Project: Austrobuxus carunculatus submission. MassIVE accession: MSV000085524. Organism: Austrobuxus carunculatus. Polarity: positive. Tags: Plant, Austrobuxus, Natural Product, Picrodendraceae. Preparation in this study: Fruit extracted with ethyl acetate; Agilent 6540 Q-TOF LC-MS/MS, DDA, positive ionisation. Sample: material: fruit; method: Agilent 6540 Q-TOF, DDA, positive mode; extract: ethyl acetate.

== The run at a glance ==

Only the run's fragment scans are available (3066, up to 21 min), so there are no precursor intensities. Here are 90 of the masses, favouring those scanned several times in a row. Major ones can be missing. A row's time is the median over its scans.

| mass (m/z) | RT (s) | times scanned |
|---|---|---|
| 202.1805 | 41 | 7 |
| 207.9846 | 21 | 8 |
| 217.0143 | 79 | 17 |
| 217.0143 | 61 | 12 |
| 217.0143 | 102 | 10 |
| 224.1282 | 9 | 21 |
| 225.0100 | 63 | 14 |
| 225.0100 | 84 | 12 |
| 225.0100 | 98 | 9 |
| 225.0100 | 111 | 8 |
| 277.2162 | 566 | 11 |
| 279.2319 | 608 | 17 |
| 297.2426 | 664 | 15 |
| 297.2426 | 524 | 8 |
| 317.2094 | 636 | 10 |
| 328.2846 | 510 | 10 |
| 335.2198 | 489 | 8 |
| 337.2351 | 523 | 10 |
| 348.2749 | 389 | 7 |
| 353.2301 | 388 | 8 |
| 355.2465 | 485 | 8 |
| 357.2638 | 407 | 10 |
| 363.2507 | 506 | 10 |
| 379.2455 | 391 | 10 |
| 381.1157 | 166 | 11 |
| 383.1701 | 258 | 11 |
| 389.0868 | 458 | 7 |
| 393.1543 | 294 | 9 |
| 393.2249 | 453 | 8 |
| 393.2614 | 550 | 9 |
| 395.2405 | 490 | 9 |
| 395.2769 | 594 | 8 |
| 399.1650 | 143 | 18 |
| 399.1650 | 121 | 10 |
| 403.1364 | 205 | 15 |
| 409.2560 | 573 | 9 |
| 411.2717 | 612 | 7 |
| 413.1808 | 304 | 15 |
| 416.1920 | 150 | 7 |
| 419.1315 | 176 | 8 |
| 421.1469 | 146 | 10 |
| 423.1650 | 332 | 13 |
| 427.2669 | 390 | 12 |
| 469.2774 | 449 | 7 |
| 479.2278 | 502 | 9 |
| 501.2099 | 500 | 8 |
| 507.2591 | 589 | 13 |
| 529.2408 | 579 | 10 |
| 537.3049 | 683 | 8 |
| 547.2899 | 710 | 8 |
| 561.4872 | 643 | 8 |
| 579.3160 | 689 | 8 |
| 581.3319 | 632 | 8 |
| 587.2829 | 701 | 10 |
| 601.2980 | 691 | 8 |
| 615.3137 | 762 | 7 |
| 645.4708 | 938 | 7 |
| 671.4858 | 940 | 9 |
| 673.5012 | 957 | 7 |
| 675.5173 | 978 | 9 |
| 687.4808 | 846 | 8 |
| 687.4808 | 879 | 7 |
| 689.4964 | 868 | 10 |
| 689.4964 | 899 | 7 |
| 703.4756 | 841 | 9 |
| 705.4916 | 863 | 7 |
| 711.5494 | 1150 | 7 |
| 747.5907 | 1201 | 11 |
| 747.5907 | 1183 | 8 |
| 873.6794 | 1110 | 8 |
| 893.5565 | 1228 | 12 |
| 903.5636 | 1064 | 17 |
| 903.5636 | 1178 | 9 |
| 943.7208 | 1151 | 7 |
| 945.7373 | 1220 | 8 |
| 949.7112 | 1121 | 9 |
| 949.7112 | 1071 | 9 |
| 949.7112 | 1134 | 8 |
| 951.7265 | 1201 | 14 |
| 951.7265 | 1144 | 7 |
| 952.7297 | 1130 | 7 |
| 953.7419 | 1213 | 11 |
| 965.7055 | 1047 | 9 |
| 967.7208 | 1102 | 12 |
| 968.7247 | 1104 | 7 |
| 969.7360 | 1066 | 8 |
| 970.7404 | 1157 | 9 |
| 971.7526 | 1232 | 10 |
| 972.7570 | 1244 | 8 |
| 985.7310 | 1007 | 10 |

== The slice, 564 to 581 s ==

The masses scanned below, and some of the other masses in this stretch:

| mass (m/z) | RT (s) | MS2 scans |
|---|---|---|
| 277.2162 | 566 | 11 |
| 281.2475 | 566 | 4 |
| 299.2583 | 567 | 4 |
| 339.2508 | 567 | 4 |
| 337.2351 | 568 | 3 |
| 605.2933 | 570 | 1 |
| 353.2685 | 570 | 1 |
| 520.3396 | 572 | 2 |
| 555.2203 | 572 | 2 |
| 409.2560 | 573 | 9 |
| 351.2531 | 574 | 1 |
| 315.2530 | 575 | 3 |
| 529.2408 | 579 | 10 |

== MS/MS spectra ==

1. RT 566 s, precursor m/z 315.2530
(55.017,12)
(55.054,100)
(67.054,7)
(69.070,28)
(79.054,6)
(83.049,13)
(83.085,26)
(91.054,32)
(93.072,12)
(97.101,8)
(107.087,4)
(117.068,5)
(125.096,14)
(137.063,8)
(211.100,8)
Ion formula C18H35O4+; adduct and structure open. Estimated probability 0.99. Class: Fatty Acyls.
Annotated peaks: 55.017 = C3H3O+; 55.054 = C4H7+; 67.054 = C5H7+; 69.070 = C5H9+; 79.054 = C6H7+; 83.049 = C5H7O+; 83.085 = C6H11+; 91.054 = C7H7+; 97.101 = C7H13+; 125.096 = C8H13O+

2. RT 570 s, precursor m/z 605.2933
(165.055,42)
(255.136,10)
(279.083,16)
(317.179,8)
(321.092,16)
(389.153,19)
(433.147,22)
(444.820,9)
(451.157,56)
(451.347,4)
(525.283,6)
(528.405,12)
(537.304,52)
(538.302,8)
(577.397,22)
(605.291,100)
Tentative composition C30H46NaO11+. Estimated probability 0.81.
Annotated peaks: 165.055 = C9H9O3+; 255.136 = C15H20NaO2+; 279.083 = C12H16NaO6+; 433.147 = C20H26NaO9+; 451.157 = C20H28NaO10+; 525.283 = C29H42NaO7+; 605.291 = C30H46NaO11+ precursor

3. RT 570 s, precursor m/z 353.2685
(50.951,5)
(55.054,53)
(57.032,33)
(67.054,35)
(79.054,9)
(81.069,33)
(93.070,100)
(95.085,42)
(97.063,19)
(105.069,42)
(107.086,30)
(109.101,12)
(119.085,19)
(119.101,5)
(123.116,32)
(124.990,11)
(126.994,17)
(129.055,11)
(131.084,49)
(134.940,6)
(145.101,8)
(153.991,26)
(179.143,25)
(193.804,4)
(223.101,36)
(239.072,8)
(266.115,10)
C21H37O4+; most likely C21H36O4 as [M+H]+. No structure assigned. Estimated probability 0.80.
Annotated peaks: 55.054 = C4H7+; 67.054 = C5H7+; 79.054 = C6H7+; 81.069 = C6H9+; 93.070 = C7H9+; 95.085 = C7H11+; 105.069 = C8H9+; 107.086 = C8H11+; 109.101 = C8H13+; 119.085 = C9H11+; 129.055 = C6H9O3+; 145.101 = C11H13+; 179.143 = C12H19O+

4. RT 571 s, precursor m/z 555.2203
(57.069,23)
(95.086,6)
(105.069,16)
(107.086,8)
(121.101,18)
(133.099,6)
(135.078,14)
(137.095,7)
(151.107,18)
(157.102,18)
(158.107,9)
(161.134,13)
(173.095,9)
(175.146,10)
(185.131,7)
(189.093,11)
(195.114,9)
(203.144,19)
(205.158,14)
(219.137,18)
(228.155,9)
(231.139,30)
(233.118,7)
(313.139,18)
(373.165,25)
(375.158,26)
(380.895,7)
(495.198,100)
Ion formula C28H36NaO10+; adduct and structure open. Estimated probability 0.90.
Annotated peaks: 95.086 = C7H11+; 105.069 = C8H9+; 107.086 = C8H11+; 121.101 = C9H13+; 135.078 = C7H12NaO+; 137.095 = C9H13O+; 157.102 = C12H13+; 173.095 = C12H13O+; 203.144 = C14H19O+; 205.158 = C14H21O+; 219.137 = C14H19O2+; 233.118 = C14H17O3+; 373.165 = C21H25O6+; 495.198 = C26H32NaO8+

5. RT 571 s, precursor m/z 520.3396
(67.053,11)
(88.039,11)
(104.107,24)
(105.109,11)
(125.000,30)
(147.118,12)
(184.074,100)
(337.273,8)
Level 3: LPC 18:2 | C26H50NO7P | [M+H]+. The chain is known only by its carbons and double bonds.
Annotated peaks: 67.053 = C5H7+; 88.039 = C3H6NO2+; 104.107 = C5H14NO+; 125.000 = C2H6O4P+; 184.074 = C5H15NO4P+; 337.273 = C21H37O3+

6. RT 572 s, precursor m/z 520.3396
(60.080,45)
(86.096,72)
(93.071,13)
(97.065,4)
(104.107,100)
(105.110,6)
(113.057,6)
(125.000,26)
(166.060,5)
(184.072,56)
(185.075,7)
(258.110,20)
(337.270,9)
Level 3: LPC 18:2 | C26H50NO7P | [M+H]+. The chain is known only by its carbons and double bonds.
Annotated peaks: 60.080 = C3H10N+; 86.096 = C5H12N+; 97.065 = C6H9O+; 104.107 = C5H14NO+; 125.000 = C2H6O4P+; 184.072 = C5H15NO4P+; 258.110 = C8H21NO6P+

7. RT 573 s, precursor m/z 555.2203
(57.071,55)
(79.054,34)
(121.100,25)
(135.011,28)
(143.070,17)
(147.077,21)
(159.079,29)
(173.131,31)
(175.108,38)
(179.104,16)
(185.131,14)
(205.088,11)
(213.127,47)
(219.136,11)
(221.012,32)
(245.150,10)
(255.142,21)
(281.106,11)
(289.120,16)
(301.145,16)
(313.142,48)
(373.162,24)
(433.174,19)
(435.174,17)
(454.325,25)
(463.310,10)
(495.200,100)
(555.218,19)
Tentative composition C28H36NaO10+. Estimated probability 0.83.
Annotated peaks: 79.054 = C6H7+; 121.100 = C9H13+; 143.070 = C7H11O3+; 147.077 = C8H12NaO+; 179.104 = C9H16NaO2+; 213.127 = C15H17O+; 219.136 = C12H20NaO2+; 245.150 = C14H22NaO2+; 289.120 = C18H18NaO2+; 313.142 = C17H22NaO4+; 373.162 = C19H26NaO6+; 555.218 = C28H36NaO10+ precursor

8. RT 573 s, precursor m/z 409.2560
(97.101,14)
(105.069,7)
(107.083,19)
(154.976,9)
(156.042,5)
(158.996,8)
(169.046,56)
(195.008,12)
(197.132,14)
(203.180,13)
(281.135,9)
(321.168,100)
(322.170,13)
By mass alone: 105.069 C8H9+, 97.101 C7H13+. No confident formula. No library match.

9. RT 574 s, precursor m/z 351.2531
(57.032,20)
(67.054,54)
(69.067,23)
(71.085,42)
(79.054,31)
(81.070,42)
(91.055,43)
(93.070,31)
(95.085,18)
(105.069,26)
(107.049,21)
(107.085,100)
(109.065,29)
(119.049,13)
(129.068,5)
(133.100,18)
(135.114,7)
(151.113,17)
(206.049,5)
C21H35O4+; most likely C21H34O4 as [M+H]+. No structure assigned. Estimated probability 0.75.
Annotated peaks: 67.054 = C5H7+; 71.085 = C5H11+; 79.054 = C6H7+; 81.070 = C6H9+; 91.055 = C7H7+; 93.070 = C7H9+; 95.085 = C7H11+; 105.069 = C8H9+; 107.049 = C7H7O+; 107.085 = C8H11+; 109.065 = C7H9O+; 119.049 = C8H7O+

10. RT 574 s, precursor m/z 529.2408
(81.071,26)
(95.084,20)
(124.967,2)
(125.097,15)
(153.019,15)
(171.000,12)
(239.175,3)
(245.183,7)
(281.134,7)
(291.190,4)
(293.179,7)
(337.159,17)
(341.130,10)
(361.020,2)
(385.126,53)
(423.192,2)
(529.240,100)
Tentative composition C27H38NaO9+. A better scan would help confirm this. Estimated probability 0.82.
Annotated peaks: 81.071 = C6H9+; 95.084 = C7H11+; 153.019 = C7H5O4+; 385.126 = C19H22NaO7+; 529.240 = C27H38NaO9+ precursor

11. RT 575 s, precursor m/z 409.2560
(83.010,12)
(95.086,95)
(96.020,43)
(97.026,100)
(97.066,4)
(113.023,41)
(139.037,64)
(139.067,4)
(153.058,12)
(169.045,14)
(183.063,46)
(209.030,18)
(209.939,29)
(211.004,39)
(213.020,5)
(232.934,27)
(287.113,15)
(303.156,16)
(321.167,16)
By mass alone: 113.023 C5H5O3+, 95.086 C7H11+. Candidate ion formulas, none certain: C21H38NaO6+ 0.09. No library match.

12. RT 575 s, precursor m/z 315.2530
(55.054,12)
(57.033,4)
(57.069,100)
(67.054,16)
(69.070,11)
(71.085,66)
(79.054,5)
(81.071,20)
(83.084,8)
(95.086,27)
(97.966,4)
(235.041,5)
Ion formula C18H35O4+; adduct and structure open. A better scan would help confirm this. Estimated probability 0.93.
Annotated peaks: 55.054 = C4H7+; 57.033 = C3H5O+; 57.069 = C4H9+; 67.054 = C5H7+; 69.070 = C5H9+; 71.085 = C5H11+; 79.054 = C6H7+; 81.071 = C6H9+; 95.086 = C7H11+

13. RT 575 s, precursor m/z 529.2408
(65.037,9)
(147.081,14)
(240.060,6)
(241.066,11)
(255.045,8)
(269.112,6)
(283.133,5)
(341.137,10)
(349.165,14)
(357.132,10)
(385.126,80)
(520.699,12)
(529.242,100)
Tentative composition C27H38NaO9+. A better scan would help confirm this. Estimated probability 0.82.
Annotated peaks: 147.081 = C10H11O+; 283.133 = C18H19O3+; 349.165 = C19H25O6+; 357.132 = C20H21O6+; 385.126 = C19H22NaO7+; 529.242 = C27H38NaO9+ precursor

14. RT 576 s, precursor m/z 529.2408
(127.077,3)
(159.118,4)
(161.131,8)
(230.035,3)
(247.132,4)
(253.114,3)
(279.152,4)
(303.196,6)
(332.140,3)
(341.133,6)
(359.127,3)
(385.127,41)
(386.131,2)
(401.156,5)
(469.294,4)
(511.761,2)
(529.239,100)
Tentative composition C27H38NaO9+. Estimated probability 0.65.
Annotated peaks: 247.132 = C15H19O3+; 303.196 = C19H27O3+; 385.127 = C19H22NaO7+; 401.156 = C20H26NaO7+; 529.239 = C27H38NaO9+ precursor

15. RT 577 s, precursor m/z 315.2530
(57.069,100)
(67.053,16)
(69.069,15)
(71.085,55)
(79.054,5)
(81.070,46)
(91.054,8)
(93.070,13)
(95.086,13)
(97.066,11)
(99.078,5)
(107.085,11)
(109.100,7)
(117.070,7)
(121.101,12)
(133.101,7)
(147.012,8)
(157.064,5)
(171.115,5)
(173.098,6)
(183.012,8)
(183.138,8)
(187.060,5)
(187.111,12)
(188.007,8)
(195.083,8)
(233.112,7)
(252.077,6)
Ion formula C18H35O4+; adduct and structure open. A better scan would help confirm this. Estimated probability 0.91.
Annotated peaks: 57.069 = C4H9+; 67.053 = C5H7+; 69.069 = C5H9+; 71.085 = C5H11+; 79.054 = C6H7+; 81.070 = C6H9+; 91.054 = C7H7+; 93.070 = C7H9+; 95.086 = C7H11+; 97.066 = C6H9O+; 107.085 = C8H11+; 109.100 = C8H13+; 117.070 = C9H9+; 121.101 = C9H13+; 133.101 = C10H13+; 183.138 = C11H19O2+

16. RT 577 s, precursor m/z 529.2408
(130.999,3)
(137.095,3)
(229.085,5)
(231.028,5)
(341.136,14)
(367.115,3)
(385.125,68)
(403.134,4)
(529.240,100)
Tentative composition C27H38NaO9+. Estimated probability 0.62.
Annotated peaks: 137.095 = C9H13O+; 229.085 = C14H13O3+; 231.028 = C12H7O5+; 341.136 = C18H22NaO5+; 367.115 = C19H20NaO6+; 385.125 = C19H22NaO7+; 529.240 = C27H38NaO9+ precursor

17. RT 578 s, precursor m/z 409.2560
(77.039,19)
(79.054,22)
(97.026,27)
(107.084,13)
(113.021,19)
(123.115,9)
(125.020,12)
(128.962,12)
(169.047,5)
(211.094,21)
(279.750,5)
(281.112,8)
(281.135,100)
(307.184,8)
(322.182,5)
By mass alone: 79.054 C6H7+, 77.039 C6H5+. Candidate ion formulas, none certain: C21H38NaO6+ 0.18. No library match.

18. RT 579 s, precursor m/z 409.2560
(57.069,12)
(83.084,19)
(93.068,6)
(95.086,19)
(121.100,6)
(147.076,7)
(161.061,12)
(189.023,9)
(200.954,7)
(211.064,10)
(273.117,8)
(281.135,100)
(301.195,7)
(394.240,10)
Tentative composition C21H38NaO6+. Estimated probability 0.53.
Annotated peaks: 57.069 = C4H9+; 95.086 = C7H11+; 121.100 = C9H13+; 281.135 = C13H22NaO5+
Candidates for C21H38O6 [M+Na]+, with the chance of each: 6-deoxyerythronolide B, CCC1OC(=O)C(C)C(O)C(C)C(O)C(C)CC(C)C(=O)C(C)C(O)C1C: 35%; other: 65%

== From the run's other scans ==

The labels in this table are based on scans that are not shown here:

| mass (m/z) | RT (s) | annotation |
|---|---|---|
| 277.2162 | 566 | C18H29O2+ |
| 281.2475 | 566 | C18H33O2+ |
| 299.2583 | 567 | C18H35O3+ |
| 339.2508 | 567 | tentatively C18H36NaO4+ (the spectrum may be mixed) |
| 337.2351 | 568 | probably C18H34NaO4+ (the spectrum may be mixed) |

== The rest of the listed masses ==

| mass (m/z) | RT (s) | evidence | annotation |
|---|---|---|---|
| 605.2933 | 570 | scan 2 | tentatively C30H46NaO11+ |
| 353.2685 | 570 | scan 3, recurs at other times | probably C21H36O4 [M+H]+ (perhaps background, or a peak's tail) |
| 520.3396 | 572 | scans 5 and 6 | LPC 18:2, C26H50NO7P [M+H]+ |
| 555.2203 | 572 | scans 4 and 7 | C28H36NaO10+ |
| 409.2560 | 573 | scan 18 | tentatively C21H38NaO6+ |
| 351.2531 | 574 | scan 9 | probably C21H34O4 [M+H]+ |
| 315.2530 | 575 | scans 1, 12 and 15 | C18H35O4+ |
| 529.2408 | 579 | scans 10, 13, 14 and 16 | tentatively C27H38NaO9+ |